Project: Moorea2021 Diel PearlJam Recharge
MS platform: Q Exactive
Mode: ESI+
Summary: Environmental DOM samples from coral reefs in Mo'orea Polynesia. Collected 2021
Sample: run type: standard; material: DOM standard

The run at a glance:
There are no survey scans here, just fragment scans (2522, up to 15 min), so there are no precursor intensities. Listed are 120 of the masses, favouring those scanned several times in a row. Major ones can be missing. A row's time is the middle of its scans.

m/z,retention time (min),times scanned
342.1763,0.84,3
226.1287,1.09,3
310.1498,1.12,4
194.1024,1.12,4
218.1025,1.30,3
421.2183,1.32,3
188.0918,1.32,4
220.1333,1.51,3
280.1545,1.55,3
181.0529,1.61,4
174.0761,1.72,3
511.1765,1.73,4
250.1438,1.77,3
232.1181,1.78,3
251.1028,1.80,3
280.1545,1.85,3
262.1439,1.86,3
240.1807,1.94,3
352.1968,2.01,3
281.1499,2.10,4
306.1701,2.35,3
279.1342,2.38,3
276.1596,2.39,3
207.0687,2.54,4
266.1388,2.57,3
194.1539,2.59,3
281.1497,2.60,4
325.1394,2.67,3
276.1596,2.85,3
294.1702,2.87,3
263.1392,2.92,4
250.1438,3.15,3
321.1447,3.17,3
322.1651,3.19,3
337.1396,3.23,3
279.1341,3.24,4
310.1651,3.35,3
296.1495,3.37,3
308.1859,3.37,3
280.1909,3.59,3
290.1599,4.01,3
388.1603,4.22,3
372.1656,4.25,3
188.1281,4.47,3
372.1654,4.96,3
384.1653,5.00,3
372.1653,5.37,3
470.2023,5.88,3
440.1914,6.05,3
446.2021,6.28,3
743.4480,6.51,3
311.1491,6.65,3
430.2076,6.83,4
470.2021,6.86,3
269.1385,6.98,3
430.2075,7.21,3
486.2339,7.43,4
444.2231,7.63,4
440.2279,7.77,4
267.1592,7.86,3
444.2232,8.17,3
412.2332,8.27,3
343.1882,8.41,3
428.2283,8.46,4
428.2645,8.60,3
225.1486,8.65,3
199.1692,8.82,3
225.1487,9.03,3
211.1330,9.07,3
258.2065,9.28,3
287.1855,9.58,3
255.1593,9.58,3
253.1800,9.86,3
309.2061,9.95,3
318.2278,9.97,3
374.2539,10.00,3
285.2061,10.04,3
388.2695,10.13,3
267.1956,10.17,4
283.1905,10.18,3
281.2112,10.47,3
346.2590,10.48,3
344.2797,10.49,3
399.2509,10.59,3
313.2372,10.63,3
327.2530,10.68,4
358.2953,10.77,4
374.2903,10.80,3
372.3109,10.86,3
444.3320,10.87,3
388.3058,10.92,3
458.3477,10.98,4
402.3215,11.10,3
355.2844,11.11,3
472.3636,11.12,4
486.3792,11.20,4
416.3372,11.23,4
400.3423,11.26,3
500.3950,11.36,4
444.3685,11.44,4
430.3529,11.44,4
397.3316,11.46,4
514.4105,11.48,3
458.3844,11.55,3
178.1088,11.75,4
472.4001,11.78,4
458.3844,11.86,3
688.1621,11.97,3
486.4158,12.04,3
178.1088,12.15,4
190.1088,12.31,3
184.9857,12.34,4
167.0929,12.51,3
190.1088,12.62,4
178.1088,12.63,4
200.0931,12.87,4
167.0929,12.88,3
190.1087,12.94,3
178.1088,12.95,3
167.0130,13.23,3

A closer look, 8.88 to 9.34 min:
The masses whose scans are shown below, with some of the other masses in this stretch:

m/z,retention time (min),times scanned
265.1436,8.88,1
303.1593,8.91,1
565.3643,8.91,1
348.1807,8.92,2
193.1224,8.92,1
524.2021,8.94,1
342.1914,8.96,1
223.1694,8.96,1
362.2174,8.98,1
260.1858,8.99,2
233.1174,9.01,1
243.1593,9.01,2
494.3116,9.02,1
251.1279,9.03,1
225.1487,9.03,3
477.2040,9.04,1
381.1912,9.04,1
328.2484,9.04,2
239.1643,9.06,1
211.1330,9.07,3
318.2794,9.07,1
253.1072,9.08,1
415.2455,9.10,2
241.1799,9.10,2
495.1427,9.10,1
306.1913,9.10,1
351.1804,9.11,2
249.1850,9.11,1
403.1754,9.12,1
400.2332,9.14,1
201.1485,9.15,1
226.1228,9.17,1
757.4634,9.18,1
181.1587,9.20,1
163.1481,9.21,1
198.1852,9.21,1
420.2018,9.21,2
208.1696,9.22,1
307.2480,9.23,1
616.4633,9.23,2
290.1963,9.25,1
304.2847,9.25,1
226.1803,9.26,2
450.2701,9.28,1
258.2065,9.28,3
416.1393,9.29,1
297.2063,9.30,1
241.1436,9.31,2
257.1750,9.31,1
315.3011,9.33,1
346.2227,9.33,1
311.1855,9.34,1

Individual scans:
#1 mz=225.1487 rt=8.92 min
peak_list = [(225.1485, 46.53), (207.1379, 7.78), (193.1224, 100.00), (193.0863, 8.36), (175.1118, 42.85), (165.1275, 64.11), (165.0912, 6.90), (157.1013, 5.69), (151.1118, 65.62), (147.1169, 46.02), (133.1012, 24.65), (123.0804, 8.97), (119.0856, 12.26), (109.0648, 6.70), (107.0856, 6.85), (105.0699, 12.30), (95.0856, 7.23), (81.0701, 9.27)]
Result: The ion is C13H21O3+. Confidence 1.00.
Peaks: 225.1485: C13H21O3+ (precursor); 207.1379: C13H19O2+; 193.1224: C12H17O2+; 175.1118: C12H15O+; 165.1275: C11H17O+; 165.0912: C10H13O2+; 157.1013: C12H13+; 151.1118: C10H15O+; 147.1169: C11H15+; 133.1012: C10H13+; 123.0804: C8H11O+; 119.0856: C9H11+; 109.0648: C7H9O+; 107.0856: C8H11+; 105.0699: C8H9+; 95.0856: C7H11+; 81.0701: C6H9+

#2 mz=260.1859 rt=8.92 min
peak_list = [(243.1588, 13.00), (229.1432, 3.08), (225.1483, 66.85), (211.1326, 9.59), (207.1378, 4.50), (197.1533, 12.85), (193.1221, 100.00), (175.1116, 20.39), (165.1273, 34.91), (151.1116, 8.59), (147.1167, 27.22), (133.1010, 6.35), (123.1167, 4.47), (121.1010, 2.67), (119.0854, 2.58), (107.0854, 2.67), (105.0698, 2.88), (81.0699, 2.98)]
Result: The ion is C13H26NO4+. Confidence 1.00.
Peaks: 243.1588: C13H23O4+; 225.1483: C13H21O3+; 211.1326: C12H19O3+; 207.1378: C13H19O2+; 197.1533: C12H21O2+; 193.1221: C12H17O2+; 175.1116: C12H15O+; 165.1273: C11H17O+; 151.1116: C10H15O+; 147.1167: C11H15+; 133.1010: C10H13+; 123.1167: C9H15+

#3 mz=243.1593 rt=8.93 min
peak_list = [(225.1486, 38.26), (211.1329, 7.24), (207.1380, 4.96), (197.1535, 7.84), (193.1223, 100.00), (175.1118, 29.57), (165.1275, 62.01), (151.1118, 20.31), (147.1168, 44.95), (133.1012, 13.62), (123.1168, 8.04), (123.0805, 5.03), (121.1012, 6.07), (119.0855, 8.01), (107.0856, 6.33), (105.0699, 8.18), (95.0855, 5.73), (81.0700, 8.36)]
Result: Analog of Methyl jasmonate (CCC=CCC1C(=O)CCC1CC(=O)OC); mass difference +18.0106, +H2O. That gives C13H23O4+. The link is tentative.
Peaks: 225.1486: C13H21O3+; 211.1329: C12H19O3+; 207.1380: C13H19O2+; 193.1223: C12H17O2+; 175.1118: C12H15O+; 165.1275: C11H17O+; 151.1118: C10H15O+; 147.1168: C11H15+; 133.1012: C10H13+; 123.1168: C9H15+; 123.0805: C8H11O+; 121.1012: C9H13+; 119.0855: C9H11+; 107.0856: C8H11+; 105.0699: C8H9+; 95.0855: C7H11+; 81.0700: C6H9+

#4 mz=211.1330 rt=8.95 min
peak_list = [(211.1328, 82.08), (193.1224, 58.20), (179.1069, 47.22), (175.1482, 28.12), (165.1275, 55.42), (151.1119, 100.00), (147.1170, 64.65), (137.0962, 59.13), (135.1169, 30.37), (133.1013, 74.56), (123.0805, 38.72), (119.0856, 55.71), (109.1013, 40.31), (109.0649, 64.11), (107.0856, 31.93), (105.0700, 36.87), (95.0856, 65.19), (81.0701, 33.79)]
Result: The ion is C12H19O3+. Confidence 1.00.
Peaks: 211.1328: C12H19O3+ (precursor); 193.1224: C12H17O2+; 179.1069: C11H15O2+; 165.1275: C11H17O+; 151.1119: C10H15O+; 147.1170: C11H15+; 137.0962: C9H13O+; 135.1169: C10H15+; 133.1013: C10H13+; 123.0805: C8H11O+; 119.0856: C9H11+; 109.1013: C8H13+; 109.0649: C7H9O+; 107.0856: C8H11+; 105.0700: C8H9+; 95.0856: C7H11+; 81.0701: C6H9+

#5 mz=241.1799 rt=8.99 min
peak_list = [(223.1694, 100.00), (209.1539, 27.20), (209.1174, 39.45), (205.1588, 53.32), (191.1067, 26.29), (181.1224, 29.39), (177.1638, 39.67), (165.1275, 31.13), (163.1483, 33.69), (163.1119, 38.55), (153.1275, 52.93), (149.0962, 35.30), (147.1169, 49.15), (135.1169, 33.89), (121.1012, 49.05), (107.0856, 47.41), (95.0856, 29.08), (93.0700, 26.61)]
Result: The ion is C14H25O3+. This ion alone may not settle the call. Confidence 0.98.
Peaks: 223.1694: C14H23O2+; 209.1539: C13H21O2+; 205.1588: C14H21O+; 181.1224: C11H17O2+; 177.1638: C13H21+; 165.1275: C11H17O+; 163.1483: C12H19+; 163.1119: C11H15O+; 153.1275: C10H17O+; 147.1169: C11H15+; 135.1169: C10H15+; 121.1012: C9H13+; 107.0856: C8H11+; 95.0856: C7H11+; 93.0700: C7H9+

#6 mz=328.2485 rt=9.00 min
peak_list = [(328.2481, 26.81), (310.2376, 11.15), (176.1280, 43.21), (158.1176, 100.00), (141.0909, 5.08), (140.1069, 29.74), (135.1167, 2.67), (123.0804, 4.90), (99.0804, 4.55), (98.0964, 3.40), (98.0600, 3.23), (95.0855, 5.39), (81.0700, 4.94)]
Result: [M+H]+ of C18H33NO4; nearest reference CC(C)CC1NC(=O)CCCCCCCC(C)OC(=O)CC1O, or a close isomer.
Peaks: 328.2481: C18H34NO4+ (precursor); 310.2376: C18H32NO3+; 176.1280: C8H18NO3+; 158.1176: C8H16NO2+; 140.1069: C8H14NO+; 135.1167: C10H15+; 123.0804: C8H11O+

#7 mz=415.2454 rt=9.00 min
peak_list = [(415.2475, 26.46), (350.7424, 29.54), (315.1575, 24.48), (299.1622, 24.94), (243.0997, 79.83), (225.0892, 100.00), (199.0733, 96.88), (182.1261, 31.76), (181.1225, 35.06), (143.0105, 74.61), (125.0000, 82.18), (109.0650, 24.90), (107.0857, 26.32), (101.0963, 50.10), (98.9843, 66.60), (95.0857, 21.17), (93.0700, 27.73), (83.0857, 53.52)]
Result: Likely bis(2-butoxyethyl) 2-(3-hydroxybutoxy)ethyl phosphate, CCCCOCCOP(=O)(OCCOCCCC)OCCOCCC(C)O or a close isomer (C18H39O8P, [M+H]+). Confidence 0.78. Likely class: Organic phosphoric acids and derivatives.
Chance of each structure for C18H39O8P [M+H]+: 0.18 bis(2-butoxyethyl) 2-(3-hydroxybutoxy)ethyl phosphate, CCCCOCCOP(=O)(OCCOCCCC)OCCOCCC(C)O; 0.05 bis(2-butoxyethyl) 2-(4-hydroxybutoxy)ethyl phosphate, CCCCOCCOP(=O)(OCCOCCCC)OCCOCCCCO; 0.77 other
Peaks: 415.2475: C18H40O8P+ (precursor); 315.1575: C12H28O7P+; 299.1622: C12H28O6P+; 243.0997: C8H20O6P+; 225.0892: C8H18O5P+; 199.0733: C6H16O5P+; 181.1225: C11H17O2+; 143.0105: C2H8O5P+; 125.0000: C2H6O4P+; 109.0650: C7H9O+; 107.0857: C8H11+; 101.0963: C6H13O+; 98.9843: H4O4P+; 95.0857: C7H11+; 93.0700: C7H9+; 83.0857: C6H11+

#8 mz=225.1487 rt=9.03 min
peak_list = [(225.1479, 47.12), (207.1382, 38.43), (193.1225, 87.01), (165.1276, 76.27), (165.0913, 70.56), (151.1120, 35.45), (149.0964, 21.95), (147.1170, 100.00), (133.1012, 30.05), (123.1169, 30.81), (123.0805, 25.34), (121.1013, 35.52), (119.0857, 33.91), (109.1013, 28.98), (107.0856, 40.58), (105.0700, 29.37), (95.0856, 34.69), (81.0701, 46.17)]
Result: The ion is C13H21O3+. Confidence 1.00.
Peaks: 225.1479: C13H21O3+ (precursor); 207.1382: C13H19O2+; 193.1225: C12H17O2+; 165.1276: C11H17O+; 165.0913: C10H13O2+; 151.1120: C10H15O+; 149.0964: C10H13O+; 147.1170: C11H15+; 133.1012: C10H13+; 123.1169: C9H15+; 123.0805: C8H11O+; 121.1013: C9H13+; 119.0857: C9H11+; 109.1013: C8H13+; 107.0856: C8H11+; 105.0700: C8H9+; 95.0856: C7H11+; 81.0701: C6H9+

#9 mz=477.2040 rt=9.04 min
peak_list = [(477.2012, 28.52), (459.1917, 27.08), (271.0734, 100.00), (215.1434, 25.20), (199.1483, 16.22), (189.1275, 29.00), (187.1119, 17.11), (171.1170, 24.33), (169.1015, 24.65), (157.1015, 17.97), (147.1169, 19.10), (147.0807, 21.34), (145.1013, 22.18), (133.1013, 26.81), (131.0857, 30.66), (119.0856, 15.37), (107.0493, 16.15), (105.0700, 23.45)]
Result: Tentative formulas, best first: C25H34O7P+ 0.88. If right, neutral C25H33O7P, [M+H]+. If C25H34O7P+: assigned ions: 271.0734 C12H16O5P+, 215.1434 C15H19O+, 199.1483 C15H19+, 189.1275 C13H17O+, 187.1119 C13H15O+, 171.1170 C13H15+, 169.1015 C13H13+, 157.1015 C12H13+, 147.1169 C11H15+, 147.0807 C10H11O+, 145.1013 C11H13+, 133.1013 C10H13+, 131.0857 C10H11+, 119.0856 C9H11+, 107.0493 C7H7O+, 105.0700 C8H9+. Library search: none.

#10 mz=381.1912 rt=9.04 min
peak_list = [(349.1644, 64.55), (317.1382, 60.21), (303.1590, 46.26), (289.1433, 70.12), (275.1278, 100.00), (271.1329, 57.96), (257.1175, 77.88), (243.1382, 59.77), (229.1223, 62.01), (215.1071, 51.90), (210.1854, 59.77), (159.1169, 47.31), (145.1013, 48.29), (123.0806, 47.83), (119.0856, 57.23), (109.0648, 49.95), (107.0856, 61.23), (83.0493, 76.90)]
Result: C20H29O7+; most likely C20H28O7 as [M+H]+. No structure assigned. Confidence 0.84.
Peaks: 349.1644: C19H25O6+; 317.1382: C18H21O5+; 303.1590: C18H23O4+; 289.1433: C17H21O4+; 275.1278: C16H19O4+; 271.1329: C17H19O3+; 243.1382: C16H19O2+; 229.1223: C15H17O2+; 215.1071: C14H15O2+; 159.1169: C12H15+; 145.1013: C11H13+; 123.0806: C8H11O+; 119.0856: C9H11+; 109.0648: C7H9O+; 107.0856: C8H11+; 83.0493: C5H7O+

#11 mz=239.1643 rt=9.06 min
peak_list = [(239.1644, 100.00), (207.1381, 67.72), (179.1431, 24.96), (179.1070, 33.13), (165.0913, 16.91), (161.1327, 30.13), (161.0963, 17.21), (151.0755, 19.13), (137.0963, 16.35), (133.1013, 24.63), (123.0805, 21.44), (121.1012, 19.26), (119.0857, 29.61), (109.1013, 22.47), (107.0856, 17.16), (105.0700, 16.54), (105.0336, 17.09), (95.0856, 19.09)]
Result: Level 3: related to the [M+H]+ ion of Methyl jasmonate, CCC=CCC1C(=O)CCC1CC(=O)OC, with +CH2 (+14.0157 Da). Ion C14H23O3+, neutral C14H22O3. Treat the relationship as a lead only.
Peaks: 239.1644: C14H23O3+ (precursor); 207.1381: C13H19O2+; 179.1431: C12H19O+; 179.1070: C11H15O2+; 165.0913: C10H13O2+; 161.1327: C12H17+; 151.0755: C9H11O2+; 137.0963: C9H13O+; 133.1013: C10H13+; 123.0805: C8H11O+; 121.1012: C9H13+; 119.0857: C9H11+; 109.1013: C8H13+; 107.0856: C8H11+; 105.0700: C8H9+; 95.0856: C7H11+

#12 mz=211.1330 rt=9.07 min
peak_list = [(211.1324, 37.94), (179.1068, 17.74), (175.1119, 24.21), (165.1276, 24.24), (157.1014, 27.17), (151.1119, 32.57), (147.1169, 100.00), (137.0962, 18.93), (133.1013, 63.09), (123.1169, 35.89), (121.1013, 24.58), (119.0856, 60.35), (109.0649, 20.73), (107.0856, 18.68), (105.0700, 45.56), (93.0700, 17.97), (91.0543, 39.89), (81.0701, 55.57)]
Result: The ion is C12H19O3+. Confidence 1.00.
Peaks: 211.1324: C12H19O3+ (precursor); 179.1068: C11H15O2+; 175.1119: C12H15O+; 165.1276: C11H17O+; 157.1014: C12H13+; 151.1119: C10H15O+; 147.1169: C11H15+; 137.0962: C9H13O+; 133.1013: C10H13+; 123.1169: C9H15+; 121.1013: C9H13+; 119.0856: C9H11+; 109.0649: C7H9O+; 107.0856: C8H11+; 105.0700: C8H9+; 93.0700: C7H9+; 91.0543: C7H7+; 81.0701: C6H9+

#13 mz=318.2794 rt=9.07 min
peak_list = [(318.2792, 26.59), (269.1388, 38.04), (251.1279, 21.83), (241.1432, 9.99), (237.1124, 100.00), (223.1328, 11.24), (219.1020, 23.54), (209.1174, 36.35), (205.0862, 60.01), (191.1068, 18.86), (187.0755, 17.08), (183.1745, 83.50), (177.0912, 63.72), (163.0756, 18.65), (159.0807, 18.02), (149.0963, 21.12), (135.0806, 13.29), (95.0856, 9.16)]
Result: Ion formula probably C21H36NO+. Much of the strong signal is not assigned to this ion.

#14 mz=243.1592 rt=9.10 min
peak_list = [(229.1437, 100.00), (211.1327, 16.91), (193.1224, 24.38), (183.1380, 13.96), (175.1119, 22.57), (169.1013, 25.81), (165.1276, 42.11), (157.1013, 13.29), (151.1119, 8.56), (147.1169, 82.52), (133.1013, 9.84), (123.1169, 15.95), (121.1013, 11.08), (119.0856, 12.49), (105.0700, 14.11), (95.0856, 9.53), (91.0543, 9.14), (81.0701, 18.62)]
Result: Tentatively the lipid FA 12:2;O2 methyl ester (C13H22O4, [M+H]+). Confidence 0.54.
Peaks: 229.1437: C12H21O4+; 211.1327: C12H19O3+; 193.1224: C12H17O2+; 183.1380: C11H19O2+; 175.1119: C12H15O+; 165.1276: C11H17O+; 157.1013: C12H13+; 151.1119: C10H15O+; 147.1169: C11H15+; 133.1013: C10H13+; 123.1169: C9H15+; 121.1013: C9H13+; 119.0856: C9H11+; 105.0700: C8H9+; 95.0856: C7H11+; 91.0543: C7H7+; 81.0701: C6H9+

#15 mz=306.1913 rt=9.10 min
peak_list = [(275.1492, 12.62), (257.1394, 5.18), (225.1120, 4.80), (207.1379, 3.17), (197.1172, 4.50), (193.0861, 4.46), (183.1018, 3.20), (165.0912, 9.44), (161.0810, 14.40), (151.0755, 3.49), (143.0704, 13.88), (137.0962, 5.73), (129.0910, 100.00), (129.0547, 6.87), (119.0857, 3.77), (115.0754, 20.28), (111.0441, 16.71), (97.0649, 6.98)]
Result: Tentatively 6-O-(6-methoxy-6-oxohexyl) 1-O-methyl hexanedioate, COC(=O)CCCCCOC(=O)CCCCC(=O)OC or a related isomer (C14H24O6, [M+NH4]+). Confidence 0.51.
Chance of each structure for C14H24O6 [M+NH4]+: 0.27 6-O-(6-methoxy-6-oxohexyl) 1-O-methyl hexanedioate, COC(=O)CCCCCOC(=O)CCCCC(=O)OC; 0.73 other
Peaks: 275.1492: C13H23O6+; 257.1394: C13H21O5+; 225.1120: C12H17O4+; 197.1172: C11H17O3+; 193.0861: C11H13O3+; 165.0912: C10H13O2+; 161.0810: C7H13O4+; 143.0704: C7H11O3+; 137.0962: C9H13O+; 129.0910: C7H13O2+; 129.0547: C6H9O3+; 115.0754: C6H11O2+; 111.0441: C6H7O2+; 97.0649: C6H9O+

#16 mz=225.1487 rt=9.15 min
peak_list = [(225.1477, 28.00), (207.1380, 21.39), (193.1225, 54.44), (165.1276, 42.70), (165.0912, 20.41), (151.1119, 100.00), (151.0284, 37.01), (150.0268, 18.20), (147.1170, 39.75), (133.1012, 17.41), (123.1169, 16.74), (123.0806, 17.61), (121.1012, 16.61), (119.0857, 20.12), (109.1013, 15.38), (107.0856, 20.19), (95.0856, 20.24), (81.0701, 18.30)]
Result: Appears at about the same time as scan 14, and together they fit one molecule, C13H22O4, as [M+H]+ there and [M+H-H2O]+ here. So this ion is probably C13H21O3+.
Peaks: 225.1477: C13H21O3+ (precursor); 207.1380: C13H19O2+; 193.1225: C12H17O2+; 165.1276: C11H17O+; 165.0912: C10H13O2+; 151.1119: C10H15O+; 147.1170: C11H15+; 133.1012: C10H13+; 123.1169: C9H15+; 123.0806: C8H11O+; 121.1012: C9H13+; 119.0857: C9H11+; 109.1013: C8H13+; 107.0856: C8H11+; 95.0856: C7H11+; 81.0701: C6H9+

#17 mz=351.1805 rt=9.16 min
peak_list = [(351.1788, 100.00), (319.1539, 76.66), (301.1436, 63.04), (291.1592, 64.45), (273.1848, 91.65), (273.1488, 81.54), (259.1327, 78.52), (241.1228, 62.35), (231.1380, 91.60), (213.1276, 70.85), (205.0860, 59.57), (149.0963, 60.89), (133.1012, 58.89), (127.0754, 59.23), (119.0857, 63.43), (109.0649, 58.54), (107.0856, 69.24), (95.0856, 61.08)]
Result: The ion is C19H27O6+. Confidence 0.98.
Peaks: 351.1788: C19H27O6+ (precursor); 319.1539: C18H23O5+; 301.1436: C18H21O4+; 291.1592: C17H23O4+; 273.1848: C18H25O2+; 273.1488: C17H21O3+; 259.1327: C16H19O3+; 241.1228: C16H17O2+; 231.1380: C15H19O2+; 213.1276: C15H17O+; 205.0860: C12H13O3+; 149.0963: C10H13O+; 133.1012: C10H13+; 127.0754: C7H11O2+; 119.0857: C9H11+; 109.0649: C7H9O+; 107.0856: C8H11+; 95.0856: C7H11+

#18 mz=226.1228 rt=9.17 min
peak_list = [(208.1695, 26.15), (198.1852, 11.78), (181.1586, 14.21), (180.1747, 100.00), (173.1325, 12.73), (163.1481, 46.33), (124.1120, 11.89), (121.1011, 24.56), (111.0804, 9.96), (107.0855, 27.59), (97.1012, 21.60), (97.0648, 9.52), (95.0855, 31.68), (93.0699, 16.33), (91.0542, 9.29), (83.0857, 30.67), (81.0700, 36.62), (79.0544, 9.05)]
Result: The ion is C15H16NO+.

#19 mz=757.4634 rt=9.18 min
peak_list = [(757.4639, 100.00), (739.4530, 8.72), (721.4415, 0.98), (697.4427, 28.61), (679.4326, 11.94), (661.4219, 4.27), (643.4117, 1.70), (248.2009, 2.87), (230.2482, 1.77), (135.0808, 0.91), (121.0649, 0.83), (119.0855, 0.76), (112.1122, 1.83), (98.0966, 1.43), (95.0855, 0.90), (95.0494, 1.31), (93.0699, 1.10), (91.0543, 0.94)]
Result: C42H65N2O10+; most likely C42H64N2O10 as [M+H]+. No structure assigned. Confidence 0.72.
Chance of each structure for C42H64N2O10 [M+H]+: 0.05 CNCCNCC1(O)C2OC(=O)C=C2C2C(CC3(O)C2(C)CCC2C3(O)CC3CC(C(C)C4CCCC4)CCC4C(O)CCC2(C=O)C34OC(C)=O)C1O (in silico); 0.03 CNCCNCC1(O)C2OC(=O)C=C2C2C(CC3(OC(C)=O)C2(C)CCC2C3(O)CC3CC(C(C)C4CCCC4)CCC4C(O)CCC2(C=O)C34O)C1O (in silico); 0.03 CNCCNCC1(O)C2OC(=O)C=C2C2C(CC3(O)C2(C)CCC2C3(O)CC3CC(C(C)C4CCCC4)CCC4C(OC(C)=O)CCC2(C=O)C34O)C1O (in silico); 0.89 other
Peaks: 757.4639: C42H65N2O10+ (precursor); 739.4530: C42H63N2O9+; 697.4427: C40H61N2O8+; 679.4326: C40H59N2O7+; 661.4219: C40H57N2O6+; 643.4117: C40H55N2O5+; 248.2009: C16H26NO+; 230.2482: C14H32NO+; 112.1122: C7H14N+; 98.0966: C6H12N+; 95.0494: C6H7O+

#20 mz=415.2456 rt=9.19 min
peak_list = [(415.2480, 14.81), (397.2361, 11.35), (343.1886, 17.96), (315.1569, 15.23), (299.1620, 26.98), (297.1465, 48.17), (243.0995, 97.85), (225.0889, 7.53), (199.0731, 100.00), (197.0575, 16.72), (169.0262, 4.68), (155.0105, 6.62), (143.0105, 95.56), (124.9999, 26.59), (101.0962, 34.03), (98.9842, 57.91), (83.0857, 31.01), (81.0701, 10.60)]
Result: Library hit: CCCCOCCOP(=O)(OCCOCCCC)OCCOCCC(C)O; C18H39O8P; [M+H]+.
Peaks: 415.2480: C18H40O8P+ (precursor); 397.2361: C18H38O7P+; 343.1886: C14H32O7P+; 315.1569: C12H28O7P+ (piece *OP(=O)(OCCOCCCC)OCCOCCC(C)O); 299.1620: C12H28O6P+; 297.1465: C12H26O6P+; 243.0995: C8H20O6P+; 225.0889: C8H18O5P+; 199.0731: C6H16O5P+; 197.0575: C6H14O5P+; 169.0262: C4H10O5P+; 155.0105: C3H8O5P+; 143.0105: C2H8O5P+; 124.9999: C2H6O4P+; 101.0962: C6H13O+ (piece *CCOCCCC); 98.9842: H4O4P+; 83.0857: C6H11+; 81.0701: C6H9+

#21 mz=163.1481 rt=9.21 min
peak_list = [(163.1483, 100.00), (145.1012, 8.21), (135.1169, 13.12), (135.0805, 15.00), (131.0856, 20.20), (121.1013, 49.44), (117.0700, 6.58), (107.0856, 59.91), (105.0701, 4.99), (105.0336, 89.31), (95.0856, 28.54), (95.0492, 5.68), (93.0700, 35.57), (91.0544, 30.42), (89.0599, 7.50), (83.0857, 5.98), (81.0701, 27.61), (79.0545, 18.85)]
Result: The ion is C12H19+. May be an in-source fragment. Confidence 1.00.
Peaks: 163.1483: C12H19+ (precursor); 135.1169: C10H15+; 121.1013: C9H13+; 107.0856: C8H11+; 105.0701: C8H9+; 95.0856: C7H11+; 93.0700: C7H9+; 91.0544: C7H7+; 83.0857: C6H11+; 81.0701: C6H9+; 79.0545: C6H7+

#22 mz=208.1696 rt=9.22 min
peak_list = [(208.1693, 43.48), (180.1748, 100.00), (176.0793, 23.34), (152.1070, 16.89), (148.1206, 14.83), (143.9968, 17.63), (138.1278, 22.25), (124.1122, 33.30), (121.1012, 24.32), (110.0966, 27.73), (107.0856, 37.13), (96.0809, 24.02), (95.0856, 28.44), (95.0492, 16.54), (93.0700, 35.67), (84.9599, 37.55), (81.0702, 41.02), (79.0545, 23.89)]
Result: Ion formula probably C13H22NO+. Confidence 0.58.
Chance of each structure for C13H23NO2 [M+H-H2O]+: 0.11 12-cyanododecanoic acid, N#CCCCCCCCCCCCC(=O)O; 0.89 other
Peaks: 208.1693: C13H22NO+ (precursor); 180.1748: C12H22N+; 152.1070: C9H14NO+; 138.1278: C9H16N+; 124.1122: C8H14N+; 121.1012: C9H13+; 110.0966: C7H12N+; 107.0856: C8H11+; 96.0809: C6H10N+; 95.0856: C7H11+; 95.0492: C6H7O+; 93.0700: C7H9+; 81.0702: C6H9+; 79.0545: C6H7+

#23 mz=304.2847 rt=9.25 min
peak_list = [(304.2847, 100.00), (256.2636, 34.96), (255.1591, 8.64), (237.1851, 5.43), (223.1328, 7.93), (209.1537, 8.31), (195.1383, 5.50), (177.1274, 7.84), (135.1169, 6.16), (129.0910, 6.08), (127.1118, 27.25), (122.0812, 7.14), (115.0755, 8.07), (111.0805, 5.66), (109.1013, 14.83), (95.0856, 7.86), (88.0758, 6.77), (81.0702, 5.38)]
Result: Ion formula probably C17H38NO3+. Confidence 0.51.
Peaks: 304.2847: C17H38NO3+ (precursor); 256.2636: C16H34NO+; 135.1169: C10H15+; 129.0910: C7H13O2+; 127.1118: C8H15O+; 122.0812: C4H12NO3+; 115.0755: C6H11O2+; 111.0805: C7H11O+; 109.1013: C8H13+; 95.0856: C7H11+; 88.0758: C4H10NO+; 81.0702: C6H9+

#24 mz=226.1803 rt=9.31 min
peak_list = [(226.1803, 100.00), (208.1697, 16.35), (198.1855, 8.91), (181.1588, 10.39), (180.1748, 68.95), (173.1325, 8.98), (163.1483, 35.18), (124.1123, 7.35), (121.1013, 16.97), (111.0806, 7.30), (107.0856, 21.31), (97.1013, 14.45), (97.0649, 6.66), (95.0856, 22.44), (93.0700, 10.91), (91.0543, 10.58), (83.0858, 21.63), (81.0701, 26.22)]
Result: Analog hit: Brassylic acid | O=C(O)CCCCCCCCCCCC(=O)O | [M+H-H2O]+ | delta -0.9840 | +HN -O. Ion formula C13H24NO2+. Most simply O replaced by NH (such as acid to amide), position undetermined. The link is tentative.
Peaks: 226.1803: C13H24NO2+ (precursor); 208.1697: C13H22NO+; 181.1588: C12H21O+; 180.1748: C12H22N+; 173.1325: C13H17+; 163.1483: C12H19+; 124.1123: C8H14N+; 121.1013: C9H13+; 111.0806: C7H11O+; 107.0856: C8H11+; 97.1013: C7H13+; 97.0649: C6H9O+; 95.0856: C7H11+; 93.0700: C7H9+; 91.0543: C7H7+; 83.0858: C6H11+; 81.0701: C6H9+

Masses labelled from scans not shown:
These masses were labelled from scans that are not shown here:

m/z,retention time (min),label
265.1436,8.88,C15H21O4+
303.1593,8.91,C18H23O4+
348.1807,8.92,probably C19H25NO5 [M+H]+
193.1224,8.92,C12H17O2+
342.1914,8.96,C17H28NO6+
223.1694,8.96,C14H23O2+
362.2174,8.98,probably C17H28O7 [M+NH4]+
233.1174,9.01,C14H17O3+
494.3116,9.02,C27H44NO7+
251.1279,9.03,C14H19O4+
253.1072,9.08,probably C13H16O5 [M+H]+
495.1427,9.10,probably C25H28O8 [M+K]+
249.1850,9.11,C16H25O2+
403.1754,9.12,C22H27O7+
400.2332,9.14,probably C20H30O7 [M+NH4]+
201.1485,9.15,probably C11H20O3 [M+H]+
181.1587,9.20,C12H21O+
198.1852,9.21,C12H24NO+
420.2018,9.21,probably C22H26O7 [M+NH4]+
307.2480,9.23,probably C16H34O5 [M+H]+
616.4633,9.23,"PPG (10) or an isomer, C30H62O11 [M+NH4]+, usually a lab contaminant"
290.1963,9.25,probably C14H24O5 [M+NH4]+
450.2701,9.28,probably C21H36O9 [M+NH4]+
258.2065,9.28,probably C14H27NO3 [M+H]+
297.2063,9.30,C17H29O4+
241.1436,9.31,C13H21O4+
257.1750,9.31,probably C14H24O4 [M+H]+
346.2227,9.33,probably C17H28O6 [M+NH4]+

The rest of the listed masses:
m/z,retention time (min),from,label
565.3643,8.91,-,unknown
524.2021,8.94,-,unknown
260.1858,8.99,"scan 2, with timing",probably [M+NH4]+ of the molecule that gives 243.1593 (tentatively FA 12:2;O2 methyl ester)
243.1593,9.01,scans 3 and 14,"tentatively FA 12:2;O2 methyl ester, C13H22O4 [M+H]+"
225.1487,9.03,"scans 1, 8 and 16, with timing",probably [M+H-H2O]+ of the molecule that gives 243.1593 (tentatively FA 12:2;O2 methyl ester)
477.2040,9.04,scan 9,unknown
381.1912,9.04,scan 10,probably C20H28O7 [M+H]+
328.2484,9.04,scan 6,"tentatively CC(C)CC1NC(=O)CCCCCCCC(C)OC(=O)CC1O or an isomer, C18H33NO4 [M+H]+"
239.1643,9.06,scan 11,probably C14H22O3 [M+H]+
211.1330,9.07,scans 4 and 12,C12H19O3+
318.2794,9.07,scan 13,tentatively C21H36NO+ (the spectrum may be mixed)
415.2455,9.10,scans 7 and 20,"likely bis(2-butoxyethyl) 2-(3-hydroxybutoxy)ethyl phosphate or an isomer, C18H39O8P [M+H]+, usually a lab contaminant"
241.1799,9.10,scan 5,probably C14H25O3+
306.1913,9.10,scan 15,"tentatively 6-O-(6-methoxy-6-oxohexyl) 1-O-methyl hexanedioate or an isomer, C14H24O6 [M+NH4]+, usually a lab contaminant"
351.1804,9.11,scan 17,C19H27O6+
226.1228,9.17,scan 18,probably C15H16NO+
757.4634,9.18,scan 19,probably C42H64N2O10 [M+H]+
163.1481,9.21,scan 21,C12H19+
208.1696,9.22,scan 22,tentatively C13H22NO+
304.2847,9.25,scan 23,tentatively C17H38NO3+
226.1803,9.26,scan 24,C13H24NO2+
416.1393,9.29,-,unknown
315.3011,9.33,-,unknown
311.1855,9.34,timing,probably [M+H-H2O]+ of the molecule that gives 346.2227 (C17H28O6)

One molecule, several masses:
- At 9.01 min, 3 masses probably come from one molecule, tentatively FA 12:2;O2 methyl ester (C13H22O4): 243.1593 [M+H]+, 260.1858 [M+NH4]+ and 225.1487 [M+H-H2O]+.
- At 9.33 min, 2 masses probably come from one molecule, C17H28O6: 346.2227 [M+NH4]+ and 311.1855 [M+H-H2O]+.